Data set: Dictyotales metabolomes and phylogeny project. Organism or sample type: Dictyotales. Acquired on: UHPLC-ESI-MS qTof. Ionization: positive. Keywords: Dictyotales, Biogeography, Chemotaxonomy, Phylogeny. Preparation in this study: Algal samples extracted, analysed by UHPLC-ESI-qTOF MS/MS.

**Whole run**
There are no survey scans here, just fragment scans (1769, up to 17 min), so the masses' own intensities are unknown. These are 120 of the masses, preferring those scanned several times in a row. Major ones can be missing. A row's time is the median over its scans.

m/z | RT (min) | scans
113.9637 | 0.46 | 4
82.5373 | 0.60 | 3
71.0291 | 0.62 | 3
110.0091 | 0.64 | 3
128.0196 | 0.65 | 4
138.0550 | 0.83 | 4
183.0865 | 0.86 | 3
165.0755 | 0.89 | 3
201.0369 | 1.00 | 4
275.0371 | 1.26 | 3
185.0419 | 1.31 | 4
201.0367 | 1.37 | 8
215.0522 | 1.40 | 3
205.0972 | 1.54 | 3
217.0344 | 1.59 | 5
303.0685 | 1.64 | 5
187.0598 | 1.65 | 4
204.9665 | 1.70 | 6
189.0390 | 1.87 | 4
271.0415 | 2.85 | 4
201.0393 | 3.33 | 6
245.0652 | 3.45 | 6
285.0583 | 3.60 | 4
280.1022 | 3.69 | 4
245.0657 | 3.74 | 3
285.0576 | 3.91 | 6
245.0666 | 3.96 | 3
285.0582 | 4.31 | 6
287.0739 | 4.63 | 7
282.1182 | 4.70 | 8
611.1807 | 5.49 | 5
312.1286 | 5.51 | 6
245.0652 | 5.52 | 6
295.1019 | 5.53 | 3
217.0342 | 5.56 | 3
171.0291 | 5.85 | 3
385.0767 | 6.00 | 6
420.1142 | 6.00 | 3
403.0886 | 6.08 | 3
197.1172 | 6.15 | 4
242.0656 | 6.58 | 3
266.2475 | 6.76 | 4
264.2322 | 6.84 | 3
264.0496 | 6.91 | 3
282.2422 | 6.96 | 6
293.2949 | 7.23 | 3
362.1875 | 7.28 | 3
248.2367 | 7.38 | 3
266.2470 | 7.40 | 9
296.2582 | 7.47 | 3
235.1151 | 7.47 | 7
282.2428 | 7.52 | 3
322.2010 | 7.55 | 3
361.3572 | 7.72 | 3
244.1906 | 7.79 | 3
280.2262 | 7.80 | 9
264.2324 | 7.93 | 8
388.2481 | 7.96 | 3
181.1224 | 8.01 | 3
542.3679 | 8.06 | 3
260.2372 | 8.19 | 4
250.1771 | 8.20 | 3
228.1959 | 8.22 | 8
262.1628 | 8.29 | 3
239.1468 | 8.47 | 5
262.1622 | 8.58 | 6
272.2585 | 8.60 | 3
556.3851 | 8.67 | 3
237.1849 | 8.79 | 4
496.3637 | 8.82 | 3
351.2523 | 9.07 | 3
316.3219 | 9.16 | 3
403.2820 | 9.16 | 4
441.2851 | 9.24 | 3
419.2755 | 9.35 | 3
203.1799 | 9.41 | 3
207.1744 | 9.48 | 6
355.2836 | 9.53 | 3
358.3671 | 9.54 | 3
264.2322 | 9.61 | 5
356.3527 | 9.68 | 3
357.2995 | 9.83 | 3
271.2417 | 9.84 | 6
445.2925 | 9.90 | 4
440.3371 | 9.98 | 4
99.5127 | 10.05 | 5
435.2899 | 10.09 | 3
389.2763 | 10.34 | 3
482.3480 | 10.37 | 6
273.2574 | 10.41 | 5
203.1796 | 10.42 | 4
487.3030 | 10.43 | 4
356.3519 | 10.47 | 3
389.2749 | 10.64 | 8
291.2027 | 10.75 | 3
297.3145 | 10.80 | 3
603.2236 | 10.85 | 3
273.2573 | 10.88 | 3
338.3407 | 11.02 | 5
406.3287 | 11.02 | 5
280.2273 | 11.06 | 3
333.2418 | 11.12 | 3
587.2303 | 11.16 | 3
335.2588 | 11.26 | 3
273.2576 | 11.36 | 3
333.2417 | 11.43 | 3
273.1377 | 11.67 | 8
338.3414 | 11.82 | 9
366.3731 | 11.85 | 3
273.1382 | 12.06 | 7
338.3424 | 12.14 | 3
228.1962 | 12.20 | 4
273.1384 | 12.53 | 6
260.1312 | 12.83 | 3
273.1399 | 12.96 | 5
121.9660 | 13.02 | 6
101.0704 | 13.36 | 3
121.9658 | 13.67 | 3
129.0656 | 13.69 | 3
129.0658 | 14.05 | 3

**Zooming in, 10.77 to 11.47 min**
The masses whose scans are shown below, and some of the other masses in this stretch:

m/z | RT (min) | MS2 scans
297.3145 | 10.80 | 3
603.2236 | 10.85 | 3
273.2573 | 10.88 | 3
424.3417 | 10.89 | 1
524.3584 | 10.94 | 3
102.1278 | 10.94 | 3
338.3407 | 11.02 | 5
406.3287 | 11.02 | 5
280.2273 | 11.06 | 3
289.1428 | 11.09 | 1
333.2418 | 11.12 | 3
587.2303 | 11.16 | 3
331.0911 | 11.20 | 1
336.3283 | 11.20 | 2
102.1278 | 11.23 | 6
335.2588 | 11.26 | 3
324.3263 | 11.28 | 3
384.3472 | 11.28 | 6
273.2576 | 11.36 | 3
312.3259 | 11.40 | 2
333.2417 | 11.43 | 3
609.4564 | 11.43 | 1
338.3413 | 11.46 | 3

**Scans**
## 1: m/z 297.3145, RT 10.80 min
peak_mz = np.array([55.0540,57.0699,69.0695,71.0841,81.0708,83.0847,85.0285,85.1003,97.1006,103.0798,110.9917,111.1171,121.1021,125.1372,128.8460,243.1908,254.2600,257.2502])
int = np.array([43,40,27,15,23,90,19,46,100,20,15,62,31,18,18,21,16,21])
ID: Tentatively phytol, CC(=CCO)CCCC(C)CCCC(C)CCCC(C)C or a related isomer (C20H40O, [M+H]+). (p = 0.56).
Fragment ions: m/z 55.0540 C4H7+; m/z 57.0699 C4H9+; m/z 69.0695 C5H9+; m/z 83.0847 C6H11+; m/z 85.1003 C6H13+; m/z 97.1006 C7H13+; m/z 111.1171 C8H15+
Candidates for C20H40O [M+H]+, with the chance of each: phytol, CC(=CCO)CCCC(C)CCCC(C)CCCC(C)C (35%); 3,7,11,15-tetramethylhexadec-1-en-1-ol, CC(C)CCCC(C)CCCC(C)CCCC(C)C=CO (5%); Isophytol, C=CC(C)(O)CCCC(C)CCCC(C)CCCC(C)C (5%); not listed (55%)

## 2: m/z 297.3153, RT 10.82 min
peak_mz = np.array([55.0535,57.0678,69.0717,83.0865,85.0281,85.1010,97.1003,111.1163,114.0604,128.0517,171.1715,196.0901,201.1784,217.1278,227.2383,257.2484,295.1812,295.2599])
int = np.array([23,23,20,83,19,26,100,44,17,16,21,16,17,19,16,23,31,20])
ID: Tentatively phytol, CC(=CCO)CCCC(C)CCCC(C)CCCC(C)C or a related isomer (C20H40O, [M+H]+).

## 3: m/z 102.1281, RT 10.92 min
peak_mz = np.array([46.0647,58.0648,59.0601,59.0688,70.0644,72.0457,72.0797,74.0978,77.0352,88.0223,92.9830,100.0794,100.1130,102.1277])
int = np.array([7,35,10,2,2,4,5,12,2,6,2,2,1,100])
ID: Tentatively Triethylamine, CCN(CC)CC (C6H15N, [M+H]+). (p = 0.61). Likely class: Organonitrogen compounds. This scan alone may not settle the call.
Fragment ions: m/z 46.0647 C2H8N+ loss of C4H8; m/z 58.0648 C3H8N+ loss of C3H8; m/z 72.0797 C4H10N+ loss of C2H6; m/z 102.1277 precursor
Candidates for C6H15N [M+H]+, with the chance of each: Triethylamine, CCN(CC)CC (61%); not listed (39%)

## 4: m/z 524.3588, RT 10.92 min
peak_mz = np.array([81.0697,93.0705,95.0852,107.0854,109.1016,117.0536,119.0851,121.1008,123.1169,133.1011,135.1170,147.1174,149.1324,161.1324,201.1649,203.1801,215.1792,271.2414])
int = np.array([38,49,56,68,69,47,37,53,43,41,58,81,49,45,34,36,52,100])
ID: Formula candidates: C29H50NO7+, score 0.50. If C29H50NO7+: fragments: 271.2414 C20H31+, 215.1792 C16H23+, 203.1801 C15H23+, 161.1324 C12H17+, 149.1324 C11H17+, 147.1174 C11H15+, 135.1170 C10H15+, 133.1011 C10H13+, 123.1169 C9H15+, 121.1008 C9H13+, 119.0851 C9H11+, 117.0536 C5H9O3+, 109.1016 C8H13+, 107.0854 C8H11+, 95.0852 C7H11+, 93.0705 C7H9+, 81.0697 C6H9+.

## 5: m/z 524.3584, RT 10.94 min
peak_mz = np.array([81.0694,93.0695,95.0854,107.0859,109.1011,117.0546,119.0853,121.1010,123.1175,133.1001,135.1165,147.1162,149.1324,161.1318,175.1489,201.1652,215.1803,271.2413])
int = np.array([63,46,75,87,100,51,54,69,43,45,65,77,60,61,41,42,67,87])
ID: By mass alone: 161.1318 C12H17+, 149.1324 C11H17+, 147.1162 C11H15+, 135.1165 C10H15+, 133.1001 C10H13+, 123.1175 C9H15+, 121.1010 C9H13+, 119.0853 C9H11+, 117.0546 C5H9O3+, 109.1011 C8H13+, 107.0859 C8H11+, 95.0854 C7H11+, 93.0695 C7H9+, 81.0694 C6H9+.

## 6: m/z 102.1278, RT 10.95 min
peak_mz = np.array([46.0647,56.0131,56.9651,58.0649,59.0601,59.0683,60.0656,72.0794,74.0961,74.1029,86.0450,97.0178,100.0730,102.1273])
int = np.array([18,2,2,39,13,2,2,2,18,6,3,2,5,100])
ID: Tentatively Triethylamine, CCN(CC)CC (C6H15N, [M+H]+). (p = 0.60). Likely class: Organonitrogen compounds. This scan alone may not settle the call.
Fragment ions: m/z 46.0647 C2H8N+ loss of C4H8; m/z 58.0649 C3H8N+ loss of C3H8; m/z 74.0961 C4H12N+ loss of C2H4; m/z 102.1273 precursor
Candidates for C6H15N [M+H]+, with the chance of each: Triethylamine, CCN(CC)CC (60%); not listed (40%)

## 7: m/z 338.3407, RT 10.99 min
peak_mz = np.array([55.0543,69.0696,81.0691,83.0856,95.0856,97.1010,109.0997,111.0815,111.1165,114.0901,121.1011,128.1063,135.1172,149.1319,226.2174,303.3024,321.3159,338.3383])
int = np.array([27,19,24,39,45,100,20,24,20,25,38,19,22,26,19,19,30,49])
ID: C22H44NO+; most likely C22H43NO as [M+H]+. No structure assigned. (p = 0.94). Likely class: Fatty Acyls.
Fragment ions: m/z 55.0543 C4H7+; m/z 69.0696 C5H9+; m/z 81.0691 C6H9+; m/z 83.0856 C6H11+; m/z 95.0856 C7H11+; m/z 97.1010 C7H13+; m/z 111.1165 C8H15+; m/z 114.0901 C6H12NO+; m/z 121.1011 C9H13+; m/z 128.1063 C7H14NO+; m/z 135.1172 C10H15+; m/z 149.1319 C11H17+; m/z 303.3024 C22H39+ loss of H2O + NH3; m/z 321.3159 C22H41O+ loss of NH3; m/z 338.3383 precursor

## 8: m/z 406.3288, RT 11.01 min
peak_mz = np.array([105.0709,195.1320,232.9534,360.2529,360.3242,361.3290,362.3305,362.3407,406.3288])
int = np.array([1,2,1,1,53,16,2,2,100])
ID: The ion is C25H44NO3+. This scan alone may not settle the call. (p = 0.94).
Fragment ions: m/z 360.3242 C24H42NO+ loss of CH2O2; m/z 362.3407 C24H44NO+ loss of CO2; m/z 406.3288 precursor
Candidates for C25H43NO3 [M+H]+, with the chance of each: Minaxolone, CCOC1CC2(C)C(CCC3C4CCC(C(C)=O)C4(C)CC(N(C)C)C32)CC1O (8%); 2-amino-3-(4-hexadecoxyphenyl)propanoic acid, CCCCCCCCCCCCCCCCOc1ccc(CC(N)C(=O)O)cc1 (8%); 2-(hexadecylamino)-3-(4-hydroxyphenyl)propanoic acid, CCCCCCCCCCCCCCCCNC(Cc1ccc(O)cc1)C(=O)O (3%); not listed (81%)

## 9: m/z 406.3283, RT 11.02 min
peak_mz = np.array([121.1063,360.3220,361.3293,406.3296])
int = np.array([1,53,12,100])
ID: Best ion formula, uncertain: C25H44NO3+. This scan alone may not settle the call.

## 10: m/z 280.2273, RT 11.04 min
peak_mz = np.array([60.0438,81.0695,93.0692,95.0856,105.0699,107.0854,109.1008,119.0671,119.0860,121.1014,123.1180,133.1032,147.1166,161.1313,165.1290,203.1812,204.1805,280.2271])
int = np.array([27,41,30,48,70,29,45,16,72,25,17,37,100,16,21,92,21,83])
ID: C17H30NO2+; most likely C17H29NO2 as [M+H]+. No structure assigned. (p = 0.77).
Fragment ions: m/z 60.0438 C2H6NO+; m/z 81.0695 C6H9+; m/z 93.0692 C7H9+; m/z 95.0856 C7H11+; m/z 105.0699 C8H9+; m/z 107.0854 C8H11+; m/z 109.1008 C8H13+; m/z 119.0860 C9H11+; m/z 121.1014 C9H13+; m/z 147.1166 C11H15+; m/z 161.1313 C12H17+; m/z 280.2271 precursor

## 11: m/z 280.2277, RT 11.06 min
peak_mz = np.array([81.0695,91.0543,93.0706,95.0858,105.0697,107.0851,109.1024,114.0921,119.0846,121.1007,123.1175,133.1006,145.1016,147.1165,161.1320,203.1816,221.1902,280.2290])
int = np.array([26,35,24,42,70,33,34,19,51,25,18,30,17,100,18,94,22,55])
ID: By mass alone: 161.1320 C12H17+, 147.1165 C11H15+, 133.1006 C10H13+, 121.1007 C9H13+, 119.0846 C9H11+, 107.0851 C8H11+, 105.0697 C8H9+, 95.0858 C7H11+, 93.0706 C7H9+, 91.0543 C7H7+, 81.0695 C6H9+.

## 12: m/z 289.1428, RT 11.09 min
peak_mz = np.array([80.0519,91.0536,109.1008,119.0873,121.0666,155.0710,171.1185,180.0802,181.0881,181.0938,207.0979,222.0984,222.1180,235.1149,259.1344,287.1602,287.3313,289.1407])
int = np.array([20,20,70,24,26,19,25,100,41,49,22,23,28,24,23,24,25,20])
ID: Best ion formula, uncertain: C17H21O4+. Some main peaks are unassigned, so the spectrum may be mixed.

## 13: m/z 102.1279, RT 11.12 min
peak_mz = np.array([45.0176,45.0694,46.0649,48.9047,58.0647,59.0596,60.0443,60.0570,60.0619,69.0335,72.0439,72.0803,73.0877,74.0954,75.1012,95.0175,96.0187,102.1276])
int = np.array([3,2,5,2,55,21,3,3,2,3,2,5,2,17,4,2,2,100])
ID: Tentatively Triethylamine, CCN(CC)CC (C6H15N, [M+H]+). (p = 0.61). Likely class: Organonitrogen compounds. This scan alone may not settle the call.
Fragment ions: m/z 46.0649 C2H8N+ loss of C4H8; m/z 58.0647 C3H8N+ loss of C3H8; m/z 72.0803 C4H10N+ loss of C2H6; m/z 74.0954 C4H12N+ loss of C2H4; m/z 102.1276 precursor
Candidates for C6H15N [M+H]+, with the chance of each: Triethylamine, CCN(CC)CC (61%); not listed (39%)

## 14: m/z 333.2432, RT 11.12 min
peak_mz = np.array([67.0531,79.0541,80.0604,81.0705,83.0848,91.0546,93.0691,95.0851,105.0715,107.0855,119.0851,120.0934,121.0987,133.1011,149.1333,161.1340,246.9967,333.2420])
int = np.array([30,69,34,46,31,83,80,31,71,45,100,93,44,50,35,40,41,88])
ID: Best ion formula, uncertain: C21H33O3+. (p = 0.86).
Fragment ions: m/z 67.0531 C5H7+; m/z 79.0541 C6H7+; m/z 81.0705 C6H9+; m/z 83.0848 C6H11+; m/z 91.0546 C7H7+; m/z 93.0691 C7H9+; m/z 95.0851 C7H11+; m/z 107.0855 C8H11+; m/z 119.0851 C9H11+; m/z 120.0934 C9H12+•; m/z 133.1011 C10H13+; m/z 333.2420 precursor
Candidates for C21H32O3 [M+H]+, with the chance of each: oxymetholone, CC12CC(=CO)C(=O)CC1CCC1C2CCC2(C)C1CCC2(C)O (10%); Alfaxalone, CC(=O)C1CCC2C3CCC4CC(O)CCC4(C)C3C(=O)CC12C (5%); 5beta-dihydrodeoxycorticosterone, CC12CCC(=O)CC1CCC1C2CCC2(C)C(C(=O)CO)CCC12 (4%); not listed (81%)

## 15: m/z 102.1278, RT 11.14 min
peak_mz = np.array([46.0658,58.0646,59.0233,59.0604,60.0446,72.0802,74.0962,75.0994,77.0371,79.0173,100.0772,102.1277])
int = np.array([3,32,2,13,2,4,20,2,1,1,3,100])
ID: [M+H]+ of C6H15N, probably Triethylamine, CCN(CC)CC. (p = 0.82). Likely class: Organonitrogen compounds.
Fragment ions: m/z 46.0658 C2H8N+ loss of C4H8; m/z 58.0646 C3H8N+ loss of C3H8; m/z 72.0802 C4H10N+ loss of C2H6; m/z 74.0962 C4H12N+ loss of C2H4; m/z 102.1277 precursor
Candidates for C6H15N [M+H]+, with the chance of each: Triethylamine, CCN(CC)CC (82%); not listed (18%)

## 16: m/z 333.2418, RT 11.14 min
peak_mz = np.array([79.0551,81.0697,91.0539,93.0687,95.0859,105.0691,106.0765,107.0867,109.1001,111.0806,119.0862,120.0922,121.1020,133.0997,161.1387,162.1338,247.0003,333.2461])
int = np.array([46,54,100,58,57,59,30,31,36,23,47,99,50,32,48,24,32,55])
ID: Formula candidates: C21H33O3+, score 0.61. If C21H33O3+: fragment formulas: 119.0862 C9H11+, 111.0806 C7H11O+, 109.1001 C8H13+, 105.0691 C8H9+, 95.0859 C7H11+, 91.0539 C7H7+, 81.0697 C6H9+.

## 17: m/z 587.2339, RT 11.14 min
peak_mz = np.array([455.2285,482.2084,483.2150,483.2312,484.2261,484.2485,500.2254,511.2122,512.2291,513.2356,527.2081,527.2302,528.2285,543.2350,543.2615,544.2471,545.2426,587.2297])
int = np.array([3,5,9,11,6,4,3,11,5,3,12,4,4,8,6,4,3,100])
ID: Best ion formula, uncertain: C25H40NaO14+. This scan alone may not settle the call.

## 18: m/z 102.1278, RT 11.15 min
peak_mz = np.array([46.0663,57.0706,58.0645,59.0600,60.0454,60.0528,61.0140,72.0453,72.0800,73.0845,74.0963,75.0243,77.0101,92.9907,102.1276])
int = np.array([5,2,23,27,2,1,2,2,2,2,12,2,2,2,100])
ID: The ion is C6H16N+. (p = 0.93). Likely class: Organonitrogen compounds. This scan alone may not settle the call.
Fragment ions: m/z 57.0706 C4H9+ loss of C2H7N; m/z 58.0645 C3H8N+ loss of C3H8; m/z 72.0800 C4H10N+ loss of C2H6; m/z 74.0963 C4H12N+ loss of C2H4; m/z 102.1276 precursor

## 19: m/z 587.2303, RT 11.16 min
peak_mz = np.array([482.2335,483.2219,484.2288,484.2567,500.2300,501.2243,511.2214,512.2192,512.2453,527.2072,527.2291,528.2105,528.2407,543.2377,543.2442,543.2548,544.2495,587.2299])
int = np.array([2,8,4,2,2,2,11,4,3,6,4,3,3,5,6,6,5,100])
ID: Best ion formula, uncertain: C25H40NaO14+. This scan alone may not settle the call.

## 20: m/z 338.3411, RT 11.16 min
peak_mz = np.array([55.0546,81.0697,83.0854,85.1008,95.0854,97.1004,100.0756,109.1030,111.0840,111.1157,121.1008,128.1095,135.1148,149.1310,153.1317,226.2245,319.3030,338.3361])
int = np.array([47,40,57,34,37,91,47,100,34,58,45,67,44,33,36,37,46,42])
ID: By mass alone: 121.1008 C9H13+, 111.1157 C8H15+, 100.0756 C5H10NO+, 97.1004 C7H13+, 95.0854 C7H11+, 85.1008 C6H13+, 83.0854 C6H11+, 81.0697 C6H9+, 55.0546 C4H7+.

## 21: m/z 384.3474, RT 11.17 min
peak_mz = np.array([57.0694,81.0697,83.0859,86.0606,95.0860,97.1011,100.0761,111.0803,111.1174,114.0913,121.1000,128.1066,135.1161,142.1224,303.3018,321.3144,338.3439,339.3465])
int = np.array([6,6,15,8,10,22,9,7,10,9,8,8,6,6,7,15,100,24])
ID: The ion is C23H46NO3+.

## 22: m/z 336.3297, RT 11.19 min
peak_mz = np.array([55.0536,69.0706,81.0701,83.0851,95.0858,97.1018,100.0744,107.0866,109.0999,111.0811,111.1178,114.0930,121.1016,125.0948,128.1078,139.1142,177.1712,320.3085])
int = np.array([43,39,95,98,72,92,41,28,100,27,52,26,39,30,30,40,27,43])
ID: By mass alone: 121.1016 C9H13+, 111.0811 C7H11O+, 97.1018 C7H13+, 95.0858 C7H11+, 83.0851 C6H11+, 81.0701 C6H9+, 69.0706 C5H9+, 55.0536 C4H7+.

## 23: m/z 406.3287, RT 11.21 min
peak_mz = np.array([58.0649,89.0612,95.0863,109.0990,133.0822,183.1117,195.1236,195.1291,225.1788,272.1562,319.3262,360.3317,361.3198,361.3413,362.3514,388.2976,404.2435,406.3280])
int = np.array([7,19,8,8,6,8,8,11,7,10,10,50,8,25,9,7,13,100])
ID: The ion is C25H44NO3+. This scan alone may not settle the call.

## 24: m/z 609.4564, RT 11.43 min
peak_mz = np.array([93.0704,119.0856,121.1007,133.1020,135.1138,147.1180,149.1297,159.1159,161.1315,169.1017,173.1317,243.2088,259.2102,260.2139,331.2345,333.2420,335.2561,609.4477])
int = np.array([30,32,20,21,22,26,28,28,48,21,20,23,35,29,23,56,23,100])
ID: By mass alone: 173.1317 C13H17+, 169.1017 C13H13+, 161.1315 C12H17+, 159.1159 C12H15+, 121.1007 C9H13+, 119.0856 C9H11+, 93.0704 C7H9+.

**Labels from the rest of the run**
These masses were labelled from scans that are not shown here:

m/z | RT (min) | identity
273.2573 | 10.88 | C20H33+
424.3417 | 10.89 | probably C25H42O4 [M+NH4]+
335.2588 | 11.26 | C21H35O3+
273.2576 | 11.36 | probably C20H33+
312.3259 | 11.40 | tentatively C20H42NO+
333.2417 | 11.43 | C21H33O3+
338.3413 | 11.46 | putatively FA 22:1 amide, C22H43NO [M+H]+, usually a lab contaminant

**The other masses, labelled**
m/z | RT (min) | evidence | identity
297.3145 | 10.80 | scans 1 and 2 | tentatively phytol or an isomer, C20H40O [M+H]+
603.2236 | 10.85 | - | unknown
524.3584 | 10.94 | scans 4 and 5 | unknown
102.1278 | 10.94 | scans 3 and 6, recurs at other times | tentatively Triethylamine, C6H15N [M+H]+, usually a lab contaminant (perhaps background, or a peak's tail)
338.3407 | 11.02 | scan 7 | probably C22H43NO [M+H]+
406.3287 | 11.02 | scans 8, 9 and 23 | probably C25H44NO3+
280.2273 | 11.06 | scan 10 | probably C17H29NO2 [M+H]+
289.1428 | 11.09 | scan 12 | tentatively C17H21O4+ (the spectrum may be mixed)
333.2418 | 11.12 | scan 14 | tentatively C21H33O3+
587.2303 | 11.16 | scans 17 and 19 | tentatively C25H40NaO14+
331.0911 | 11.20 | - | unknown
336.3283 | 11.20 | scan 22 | unknown
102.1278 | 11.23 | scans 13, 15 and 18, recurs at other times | likely Triethylamine, C6H15N [M+H]+, usually a lab contaminant (perhaps background, or a peak's tail)
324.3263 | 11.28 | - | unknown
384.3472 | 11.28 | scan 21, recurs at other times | probably C23H46NO3+ (perhaps background, or a peak's tail)
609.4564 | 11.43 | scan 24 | unknown